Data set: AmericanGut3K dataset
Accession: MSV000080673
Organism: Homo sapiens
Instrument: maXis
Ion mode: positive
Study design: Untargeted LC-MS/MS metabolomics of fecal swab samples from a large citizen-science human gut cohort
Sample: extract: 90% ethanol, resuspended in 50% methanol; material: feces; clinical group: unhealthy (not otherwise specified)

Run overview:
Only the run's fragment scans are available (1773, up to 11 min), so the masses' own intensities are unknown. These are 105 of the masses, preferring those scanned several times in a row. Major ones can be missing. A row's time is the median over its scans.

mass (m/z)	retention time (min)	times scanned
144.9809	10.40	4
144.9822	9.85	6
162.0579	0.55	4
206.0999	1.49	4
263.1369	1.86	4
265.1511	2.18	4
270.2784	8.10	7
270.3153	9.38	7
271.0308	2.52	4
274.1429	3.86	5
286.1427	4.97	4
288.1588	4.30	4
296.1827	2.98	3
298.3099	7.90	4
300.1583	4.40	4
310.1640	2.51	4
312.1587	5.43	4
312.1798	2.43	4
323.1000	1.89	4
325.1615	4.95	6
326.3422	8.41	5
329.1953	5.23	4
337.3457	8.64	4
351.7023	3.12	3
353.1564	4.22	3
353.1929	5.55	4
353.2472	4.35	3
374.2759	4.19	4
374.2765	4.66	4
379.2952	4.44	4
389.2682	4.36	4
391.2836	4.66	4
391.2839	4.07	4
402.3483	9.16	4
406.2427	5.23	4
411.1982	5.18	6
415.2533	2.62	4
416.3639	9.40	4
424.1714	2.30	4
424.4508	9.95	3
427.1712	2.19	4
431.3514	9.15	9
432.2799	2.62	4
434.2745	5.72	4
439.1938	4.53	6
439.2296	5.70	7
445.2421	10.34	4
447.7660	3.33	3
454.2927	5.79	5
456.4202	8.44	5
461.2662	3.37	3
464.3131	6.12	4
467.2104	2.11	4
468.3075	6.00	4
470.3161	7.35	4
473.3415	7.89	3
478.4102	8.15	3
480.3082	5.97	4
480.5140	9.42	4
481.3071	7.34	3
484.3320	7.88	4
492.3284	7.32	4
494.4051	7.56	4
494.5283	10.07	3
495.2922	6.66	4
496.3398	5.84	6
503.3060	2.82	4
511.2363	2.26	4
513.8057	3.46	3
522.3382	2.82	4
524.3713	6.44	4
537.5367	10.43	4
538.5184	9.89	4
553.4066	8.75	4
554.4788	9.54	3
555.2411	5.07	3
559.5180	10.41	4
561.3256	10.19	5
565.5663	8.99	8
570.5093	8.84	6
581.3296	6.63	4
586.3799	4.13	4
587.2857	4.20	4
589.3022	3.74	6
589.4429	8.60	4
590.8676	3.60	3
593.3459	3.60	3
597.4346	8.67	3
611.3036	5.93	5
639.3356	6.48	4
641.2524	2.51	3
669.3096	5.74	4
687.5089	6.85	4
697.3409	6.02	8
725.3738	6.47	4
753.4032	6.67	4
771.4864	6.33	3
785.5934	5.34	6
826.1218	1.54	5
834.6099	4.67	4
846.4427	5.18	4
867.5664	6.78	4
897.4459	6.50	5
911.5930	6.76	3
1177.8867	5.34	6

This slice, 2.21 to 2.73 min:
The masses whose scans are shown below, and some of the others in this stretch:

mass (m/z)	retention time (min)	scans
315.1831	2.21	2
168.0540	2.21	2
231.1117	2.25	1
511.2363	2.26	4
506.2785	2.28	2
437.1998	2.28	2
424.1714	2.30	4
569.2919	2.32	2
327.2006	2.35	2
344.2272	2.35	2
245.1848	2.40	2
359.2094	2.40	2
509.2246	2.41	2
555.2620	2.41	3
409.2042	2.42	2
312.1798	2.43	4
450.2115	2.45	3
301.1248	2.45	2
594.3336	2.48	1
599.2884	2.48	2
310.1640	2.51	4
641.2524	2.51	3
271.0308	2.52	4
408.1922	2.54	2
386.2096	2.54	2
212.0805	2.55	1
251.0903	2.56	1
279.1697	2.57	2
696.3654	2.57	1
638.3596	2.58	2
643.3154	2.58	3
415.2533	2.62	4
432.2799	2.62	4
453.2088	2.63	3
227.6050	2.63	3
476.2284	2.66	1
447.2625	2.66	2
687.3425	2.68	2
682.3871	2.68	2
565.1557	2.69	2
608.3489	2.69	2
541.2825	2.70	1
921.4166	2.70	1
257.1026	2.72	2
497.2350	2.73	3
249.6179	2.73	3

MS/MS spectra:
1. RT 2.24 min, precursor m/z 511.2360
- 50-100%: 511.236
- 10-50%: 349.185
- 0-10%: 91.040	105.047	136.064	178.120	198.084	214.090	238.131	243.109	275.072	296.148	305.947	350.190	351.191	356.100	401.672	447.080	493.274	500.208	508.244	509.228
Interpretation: C20H40NaO13+; most likely C20H40O13 as [M+Na]+. No structure assigned. This ion alone may not settle the call. (p = 0.70).
Peaks:
m/z 511.236 precursor
m/z 349.185 C16H29O8+
m/z 275.072 C9H16NaO8+

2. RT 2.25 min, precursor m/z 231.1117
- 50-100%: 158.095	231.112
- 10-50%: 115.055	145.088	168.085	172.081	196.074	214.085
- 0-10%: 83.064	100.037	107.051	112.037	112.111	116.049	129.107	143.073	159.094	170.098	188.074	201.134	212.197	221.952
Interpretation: Ion formula C13H15N2O2+; adduct and structure open. (p = 0.94).
Structure candidates for C13H14N2O2 [M+H]+, most likely first:
Tetrahydroharman-3-carboxylic acid, CC1NC(C(=O)O)Cc2c1[nH]c1ccccc21: 0.18
CC1Cc2c([nH]c3ccccc23)C(C(=O)O)N1: 0.03
none of these: 0.79
Peaks:
m/z 231.112 precursor
m/z 214.085 C13H12NO2+ (loss of NH3)
m/z 196.074 C13H10NO+ (loss of H2O + NH3)
m/z 158.095 C11H12N+ (loss of C2H3NO2)
m/z 116.049 C8H6N+

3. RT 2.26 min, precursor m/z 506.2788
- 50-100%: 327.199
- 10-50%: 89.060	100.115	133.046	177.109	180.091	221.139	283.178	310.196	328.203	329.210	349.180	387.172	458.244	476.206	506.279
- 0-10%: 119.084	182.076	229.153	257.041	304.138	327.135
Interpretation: Elutes with scan 1, and the two masses fit one molecule, C20H40O13, as [M+Na]+ there and [M+NH4]+ here. The ion is then C20H44NO13+.

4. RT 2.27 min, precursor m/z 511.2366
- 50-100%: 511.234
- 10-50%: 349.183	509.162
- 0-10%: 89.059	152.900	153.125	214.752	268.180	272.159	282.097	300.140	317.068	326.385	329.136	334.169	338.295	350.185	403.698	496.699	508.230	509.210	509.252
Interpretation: Best ion formula, uncertain: C20H40NaO13+. This ion alone may not settle the call.

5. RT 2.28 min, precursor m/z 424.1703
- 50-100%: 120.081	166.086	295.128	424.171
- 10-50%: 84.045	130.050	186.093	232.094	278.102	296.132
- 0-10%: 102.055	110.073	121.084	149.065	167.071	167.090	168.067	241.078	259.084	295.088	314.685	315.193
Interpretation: C19H26N3O8+; most likely C19H25N3O8 as [M+H]+. No structure assigned. (p = 0.94). Likely class: Carboxylic acids and derivatives.
Structure candidates for C19H25N3O8 [M+H]+, most likely first:
NC(CCC(=O)NC(CCC(=O)NC(Cc1ccccc1)C(=O)O)C(=O)O)C(=O)O (in silico): 0.17
NC(CCC(=O)NC(CCC(=O)O)C(=O)NC(Cc1ccccc1)C(=O)O)C(=O)O (in silico): 0.03
none of these: 0.80
Peaks:
m/z 424.171 precursor
m/z 295.128 C14H19N2O5+
m/z 278.102 C14H16NO5+
m/z 259.084 C17H11N2O+
m/z 167.071 C9H11O3+
m/z 166.086 C9H12NO2+
m/z 130.050 C5H8NO3+
m/z 120.081 C8H10N+
m/z 102.055 C4H8NO2+
m/z 84.045 C4H6NO+

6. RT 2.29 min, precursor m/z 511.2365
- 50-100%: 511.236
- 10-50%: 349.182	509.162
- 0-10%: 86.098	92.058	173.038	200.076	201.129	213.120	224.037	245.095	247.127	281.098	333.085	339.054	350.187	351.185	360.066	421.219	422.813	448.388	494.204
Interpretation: Best ion formula, uncertain: C20H40NaO13+. This ion alone may not settle the call.

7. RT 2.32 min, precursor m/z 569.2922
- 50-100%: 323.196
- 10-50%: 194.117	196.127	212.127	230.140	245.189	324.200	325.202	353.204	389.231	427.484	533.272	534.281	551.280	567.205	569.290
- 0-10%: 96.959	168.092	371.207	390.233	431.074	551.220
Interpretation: Precursor loses H2O to 551.280, 2 H2O to 533.272, C6H12O6 to 389.231, C12H20O10 to 245.189.

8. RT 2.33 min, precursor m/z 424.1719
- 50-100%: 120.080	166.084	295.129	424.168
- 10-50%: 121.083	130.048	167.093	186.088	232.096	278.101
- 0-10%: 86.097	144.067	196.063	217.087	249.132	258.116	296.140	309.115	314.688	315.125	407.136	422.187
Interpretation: C19H26N3O8+; most likely C19H25N3O8 as [M+H]+. No structure assigned. (p = 0.90). Likely class: Carboxylic acids and derivatives.
Structure candidates for C19H25N3O8 [M+H]+, most likely first:
NC(CCC(=O)O)C(=O)NC(CCC(=O)NC(Cc1ccccc1)C(=O)O)C(=O)O: 0.14
NC(CCC(=O)NC(CCC(=O)O)C(=O)NC(Cc1ccccc1)C(=O)O)C(=O)O (in silico): 0.09
Glu-Glu-Phe, NC(CCC(=O)O)C(=O)NC(CCC(=O)O)C(=O)NC(Cc1ccccc1)C(=O)O: 0.06
none of these: 0.71
Peaks:
m/z 424.168 precursor
m/z 296.140 C17H18N3O2+
m/z 295.129 C14H19N2O5+
m/z 278.101 C14H16NO5+
m/z 258.116 C8H20NO8+
m/z 249.132 C11H21O6+
m/z 232.096 C13H14NO3+
m/z 130.048 C5H8NO3+
m/z 120.080 C8H10N+
m/z 86.097 C5H12N+

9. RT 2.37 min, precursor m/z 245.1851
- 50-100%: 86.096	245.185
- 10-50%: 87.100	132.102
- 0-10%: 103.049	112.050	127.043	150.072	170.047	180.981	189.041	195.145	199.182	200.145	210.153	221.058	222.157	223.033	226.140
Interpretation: C12H25N2O3+; most likely C12H24N2O3 as [M+H]+. No structure assigned. (p = 0.83). Likely class: Carboxylic acids and derivatives. This scan alone may not settle the call.
Structure candidates for C12H24N2O3 [M+H]+, most likely first:
Leucylleucine, CC(C)CC(N)C(=O)NC(CC(C)C)C(=O)O: 0.24
H-Leu-Ile-OH, CCC(C)C(NC(=O)C(N)CC(C)C)C(=O)O: 0.07
H-Ile-Leu-OH, CCC(C)C(N)C(=O)NC(CC(C)C)C(=O)O: 0.05
none of these: 0.64
Peaks:
m/z 245.185 precursor
m/z 132.102 C6H14NO2+
m/z 86.096 C5H12N+

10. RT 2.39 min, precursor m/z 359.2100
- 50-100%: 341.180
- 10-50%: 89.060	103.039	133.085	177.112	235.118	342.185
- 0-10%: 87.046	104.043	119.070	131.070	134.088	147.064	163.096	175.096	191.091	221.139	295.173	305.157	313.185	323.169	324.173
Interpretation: Reads as magnesium adduct ion (MgC17H35O4S+). (p = 0.81)

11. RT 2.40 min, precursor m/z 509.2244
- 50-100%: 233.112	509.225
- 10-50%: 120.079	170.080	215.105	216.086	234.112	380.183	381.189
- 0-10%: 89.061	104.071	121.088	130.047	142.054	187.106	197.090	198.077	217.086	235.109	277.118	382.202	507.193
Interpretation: Precursor loses C5H7NO3 to 380.183. Low-mass fragments fit 104.071 C4H10NO2+.

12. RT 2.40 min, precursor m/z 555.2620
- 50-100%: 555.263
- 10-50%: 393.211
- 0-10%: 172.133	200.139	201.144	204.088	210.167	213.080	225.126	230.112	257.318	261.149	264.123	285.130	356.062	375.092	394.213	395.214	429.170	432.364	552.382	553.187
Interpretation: Best ion formula, uncertain: C22H44NaO14+. This scan alone may not settle the call. (p = 0.71).
Structure candidates for C22H44O14 [M+Na]+, most likely first:
OCCOCCOCCOCCOCCOCCOCCOCCOC1OC(CO)C(O)C(O)C1O (in silico): 0.11
none of these: 0.89

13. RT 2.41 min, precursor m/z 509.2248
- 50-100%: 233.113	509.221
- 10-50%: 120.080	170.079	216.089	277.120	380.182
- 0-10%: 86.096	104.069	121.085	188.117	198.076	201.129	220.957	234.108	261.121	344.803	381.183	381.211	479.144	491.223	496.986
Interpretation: Precursor loses C5H7NO3 to 380.182. Low-mass fragments fit 120.080 C8H10N+, 104.069 C4H10NO2+, 86.096 C5H12N+. Often a marker: 120.080 (phenylalanine immonium); isomers are possible.

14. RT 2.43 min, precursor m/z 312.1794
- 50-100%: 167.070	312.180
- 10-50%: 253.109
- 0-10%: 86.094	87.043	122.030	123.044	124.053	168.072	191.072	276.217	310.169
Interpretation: Best ion formula, uncertain: C16H26NO5+. This scan alone may not settle the call. (p = 0.76).
Peaks:
m/z 312.180 precursor
m/z 167.070 C9H11O3+
m/z 87.043 C4H7O2+

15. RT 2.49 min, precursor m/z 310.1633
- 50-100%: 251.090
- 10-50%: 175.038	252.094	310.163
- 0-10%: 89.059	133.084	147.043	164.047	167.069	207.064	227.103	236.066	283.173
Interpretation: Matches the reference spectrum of Sinapine. Formula C16H24NO5, ion [M]+, structure COc1cc(C=CC(=O)OCC[N+](C)(C)C)cc(OC)c1O.
Peaks:
m/z 310.163 precursor
m/z 251.090 C13H15O5+ (piece *CCOC(=O)C=Cc1cc(OC)c(O)c(OC)c1)
m/z 207.064 C11H11O4+ (piece *C(=O)C=Cc1cc(OC)c(O)c(OC)c1)
m/z 147.043 C9H7O2+ coumaroyl acylium

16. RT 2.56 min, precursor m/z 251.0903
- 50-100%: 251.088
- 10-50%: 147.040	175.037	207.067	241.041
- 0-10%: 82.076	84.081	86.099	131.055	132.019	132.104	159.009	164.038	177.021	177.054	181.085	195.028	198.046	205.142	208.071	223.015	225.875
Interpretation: Precursor loses C4H8 to 195.028. Low-mass fragments fit 84.081 C5H10N+. Often a marker: 84.081 (lysine or pipecolate immonium); isomers are possible.

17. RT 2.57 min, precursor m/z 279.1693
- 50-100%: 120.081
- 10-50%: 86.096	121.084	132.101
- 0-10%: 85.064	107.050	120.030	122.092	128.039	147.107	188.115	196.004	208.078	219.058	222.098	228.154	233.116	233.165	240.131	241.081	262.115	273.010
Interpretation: C15H23N2O3+; most likely C15H22N2O3 as [M+H]+. No structure assigned. (p = 0.94). Likely class: Carboxylic acids and derivatives.
Peaks:
m/z 233.165 C14H21N2O+ (loss of CH2O2)
m/z 233.116 C14H17O3+ (loss of CH6N2)
m/z 132.101 C6H14NO2+
m/z 120.081 C8H10N+
m/z 107.050 C7H7O+
m/z 86.096 C5H12N+
m/z 85.064 C5H9O+

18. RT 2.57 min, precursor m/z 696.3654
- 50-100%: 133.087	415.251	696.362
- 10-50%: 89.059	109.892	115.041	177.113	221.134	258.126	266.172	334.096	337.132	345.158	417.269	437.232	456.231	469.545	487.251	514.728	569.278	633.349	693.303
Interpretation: Low-mass fragments fit 89.059 C4H9O2+. Often a marker: 89.059 (polyethylene glycol unit); isomers are possible.

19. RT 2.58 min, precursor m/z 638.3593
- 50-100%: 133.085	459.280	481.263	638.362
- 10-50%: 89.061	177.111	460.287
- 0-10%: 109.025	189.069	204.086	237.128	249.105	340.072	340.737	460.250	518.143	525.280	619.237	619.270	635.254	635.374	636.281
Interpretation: C26H56NO16+; most likely C26H52O16 as [M+NH4]+. No structure assigned. (p = 0.91).
Structure candidates for C26H52O16 [M+NH4]+, most likely first:
OCCOCCOCCOCCOCCOCCOCCOCCOCCOCCOC1OC(CO)C(O)C(O)C1O (in silico): 0.21
none of these: 0.79
Peaks:
m/z 638.362 precursor
m/z 460.287 C23H42NO8+
m/z 459.280 C20H43O11+
m/z 237.128 C17H17O+
m/z 204.086 C8H14NO5+
m/z 189.069 C15H9+
m/z 177.111 C8H17O4+
m/z 133.085 C6H13O3+
m/z 89.061 C4H9O2+

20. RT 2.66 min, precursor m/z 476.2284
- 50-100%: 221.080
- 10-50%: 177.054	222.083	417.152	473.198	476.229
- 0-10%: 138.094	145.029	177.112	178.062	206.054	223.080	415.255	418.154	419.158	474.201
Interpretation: Best ion formula, uncertain: C25H34NO8+. (p = 0.62).
Peaks:
m/z 476.229 precursor
m/z 417.152 C22H25O8+ (loss of C3H9N)
m/z 221.080 C12H13O4+
m/z 177.054 C10H9O3+
m/z 145.029 C9H5O2+

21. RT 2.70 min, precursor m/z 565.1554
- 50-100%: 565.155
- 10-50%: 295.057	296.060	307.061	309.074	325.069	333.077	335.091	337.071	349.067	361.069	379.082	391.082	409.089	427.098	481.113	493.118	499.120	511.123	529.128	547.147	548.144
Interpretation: [M+H]+ of C26H28O14. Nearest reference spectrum Isoschaftoside, OC1C(c2c(O)c(C3OCC(O)C(O)C3O)c(O)c3c(=O)cc(-c4ccc(O)cc4)oc23)OC(CO)C(O)C1O; the fit is partial, so an isomer is as likely. Alternative with the same formula: Schaftoside (O=c1cc(-c2ccc(O)cc2)oc2c(C3OCC(O)C(O)C3O)c(O)c(C3OC(CO)C(O)C(O)C3O)c(O)c12).
Peaks:
m/z 565.155 precursor
m/z 547.147 C26H27O13+ (loss of H2O)
m/z 529.128 C26H25O12+ (loss of 2 H2O)
m/z 511.123 C26H23O11+ (loss of 3 H2O)
m/z 499.120 C25H23O11+
m/z 481.113 C25H21O10+
m/z 427.098 C22H19O9+
m/z 337.071 C19H13O6+
m/z 335.091 C20H15O5+
m/z 325.069 C18H13O6+
m/z 309.074 C18H13O5+
m/z 307.061 C18H11O5+
m/z 295.057 C17H11O5+

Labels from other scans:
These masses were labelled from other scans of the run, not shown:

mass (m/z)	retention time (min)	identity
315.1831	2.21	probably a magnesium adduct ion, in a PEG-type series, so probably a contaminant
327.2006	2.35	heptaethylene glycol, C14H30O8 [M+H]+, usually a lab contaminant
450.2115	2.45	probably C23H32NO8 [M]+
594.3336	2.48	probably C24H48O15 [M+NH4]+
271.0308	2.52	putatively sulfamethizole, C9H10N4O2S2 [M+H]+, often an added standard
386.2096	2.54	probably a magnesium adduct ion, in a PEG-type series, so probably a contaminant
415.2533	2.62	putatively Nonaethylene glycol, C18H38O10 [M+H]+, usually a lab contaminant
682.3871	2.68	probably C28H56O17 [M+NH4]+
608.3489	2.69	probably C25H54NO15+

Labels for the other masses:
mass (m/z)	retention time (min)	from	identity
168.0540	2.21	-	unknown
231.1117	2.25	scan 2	C13H15N2O2+
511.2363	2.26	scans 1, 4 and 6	probably C20H40O13 [M+Na]+, in a PEG-type series, so probably a contaminant
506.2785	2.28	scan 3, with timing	probably [M+NH4]+ of the molecule that gives 511.2363 (C20H40O13), in a PEG-type series, so probably a contaminant
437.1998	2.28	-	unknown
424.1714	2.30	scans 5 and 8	probably C19H25N3O8 [M+H]+
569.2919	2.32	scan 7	unknown
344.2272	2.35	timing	probably [M+NH4]+ of the molecule that gives 327.2006 (heptaethylene glycol), usually a lab contaminant
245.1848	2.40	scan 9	probably C12H24N2O3 [M+H]+
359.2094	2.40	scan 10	probably a magnesium adduct ion, in a PEG-type series, so probably a contaminant
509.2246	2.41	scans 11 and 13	unknown
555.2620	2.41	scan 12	tentatively C22H44NaO14+, in a PEG-type series, so probably a contaminant
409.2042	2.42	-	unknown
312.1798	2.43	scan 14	tentatively C16H26NO5+
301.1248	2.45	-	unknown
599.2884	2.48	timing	probably [M+Na]+ of the molecule that gives 594.3336 (C24H48O15)
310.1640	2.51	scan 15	putatively Sinapine, C16H24NO5 [M]+
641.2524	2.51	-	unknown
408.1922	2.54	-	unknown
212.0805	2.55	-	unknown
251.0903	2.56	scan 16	unknown
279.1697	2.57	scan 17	probably C15H22N2O3 [M+H]+
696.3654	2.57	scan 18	unknown
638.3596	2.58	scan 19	probably C26H52O16 [M+NH4]+
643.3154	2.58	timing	probably [M+Na]+ of the molecule that gives 638.3596 (C26H52O16)
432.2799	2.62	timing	probably [M+NH4]+ of the molecule that gives 415.2533 (putatively Nonaethylene glycol), usually a lab contaminant
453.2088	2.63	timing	probably [M+K]+ of the molecule that gives 415.2533 (putatively Nonaethylene glycol), usually a lab contaminant
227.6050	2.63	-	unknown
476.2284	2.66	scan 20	tentatively C25H34NO8+
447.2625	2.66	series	likely an ethoxylated polymer, one of a series with steps of C2H4O
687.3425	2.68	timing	probably [M+Na]+ of the molecule that gives 682.3871 (C28H56O17)
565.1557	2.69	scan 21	tentatively Isoschaftoside or an isomer, C26H28O14 [M+H]+
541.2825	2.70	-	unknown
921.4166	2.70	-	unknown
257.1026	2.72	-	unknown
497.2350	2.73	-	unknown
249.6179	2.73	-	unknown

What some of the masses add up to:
- At 2.26 min, 2 masses probably come from one molecule, C20H40O13, in a PEG-type series, so probably a contaminant: 511.2363 [M+Na]+ and 506.2785 [M+NH4]+.
- At 2.35 min, 2 masses probably come from one molecule, heptaethylene glycol (C14H30O8), usually a lab contaminant: 327.2006 [M+H]+ and 344.2272 [M+NH4]+.
- At 2.48 min, 2 masses probably come from one molecule, C24H48O15: 594.3336 [M+NH4]+ and 599.2884 [M+Na]+.
- At 2.58 min, 2 masses probably come from one molecule, C26H52O16: 638.3596 [M+NH4]+ and 643.3154 [M+Na]+.
- At 2.62 min, 3 masses probably come from one molecule, putatively Nonaethylene glycol (C18H38O10), usually a lab contaminant: 415.2533 [M+H]+, 432.2799 [M+NH4]+ and 453.2088 [M+K]+.
- At 2.68 min, 2 masses probably come from one molecule, C28H56O17: 682.3871 [M+NH4]+ and 687.3425 [M+Na]+.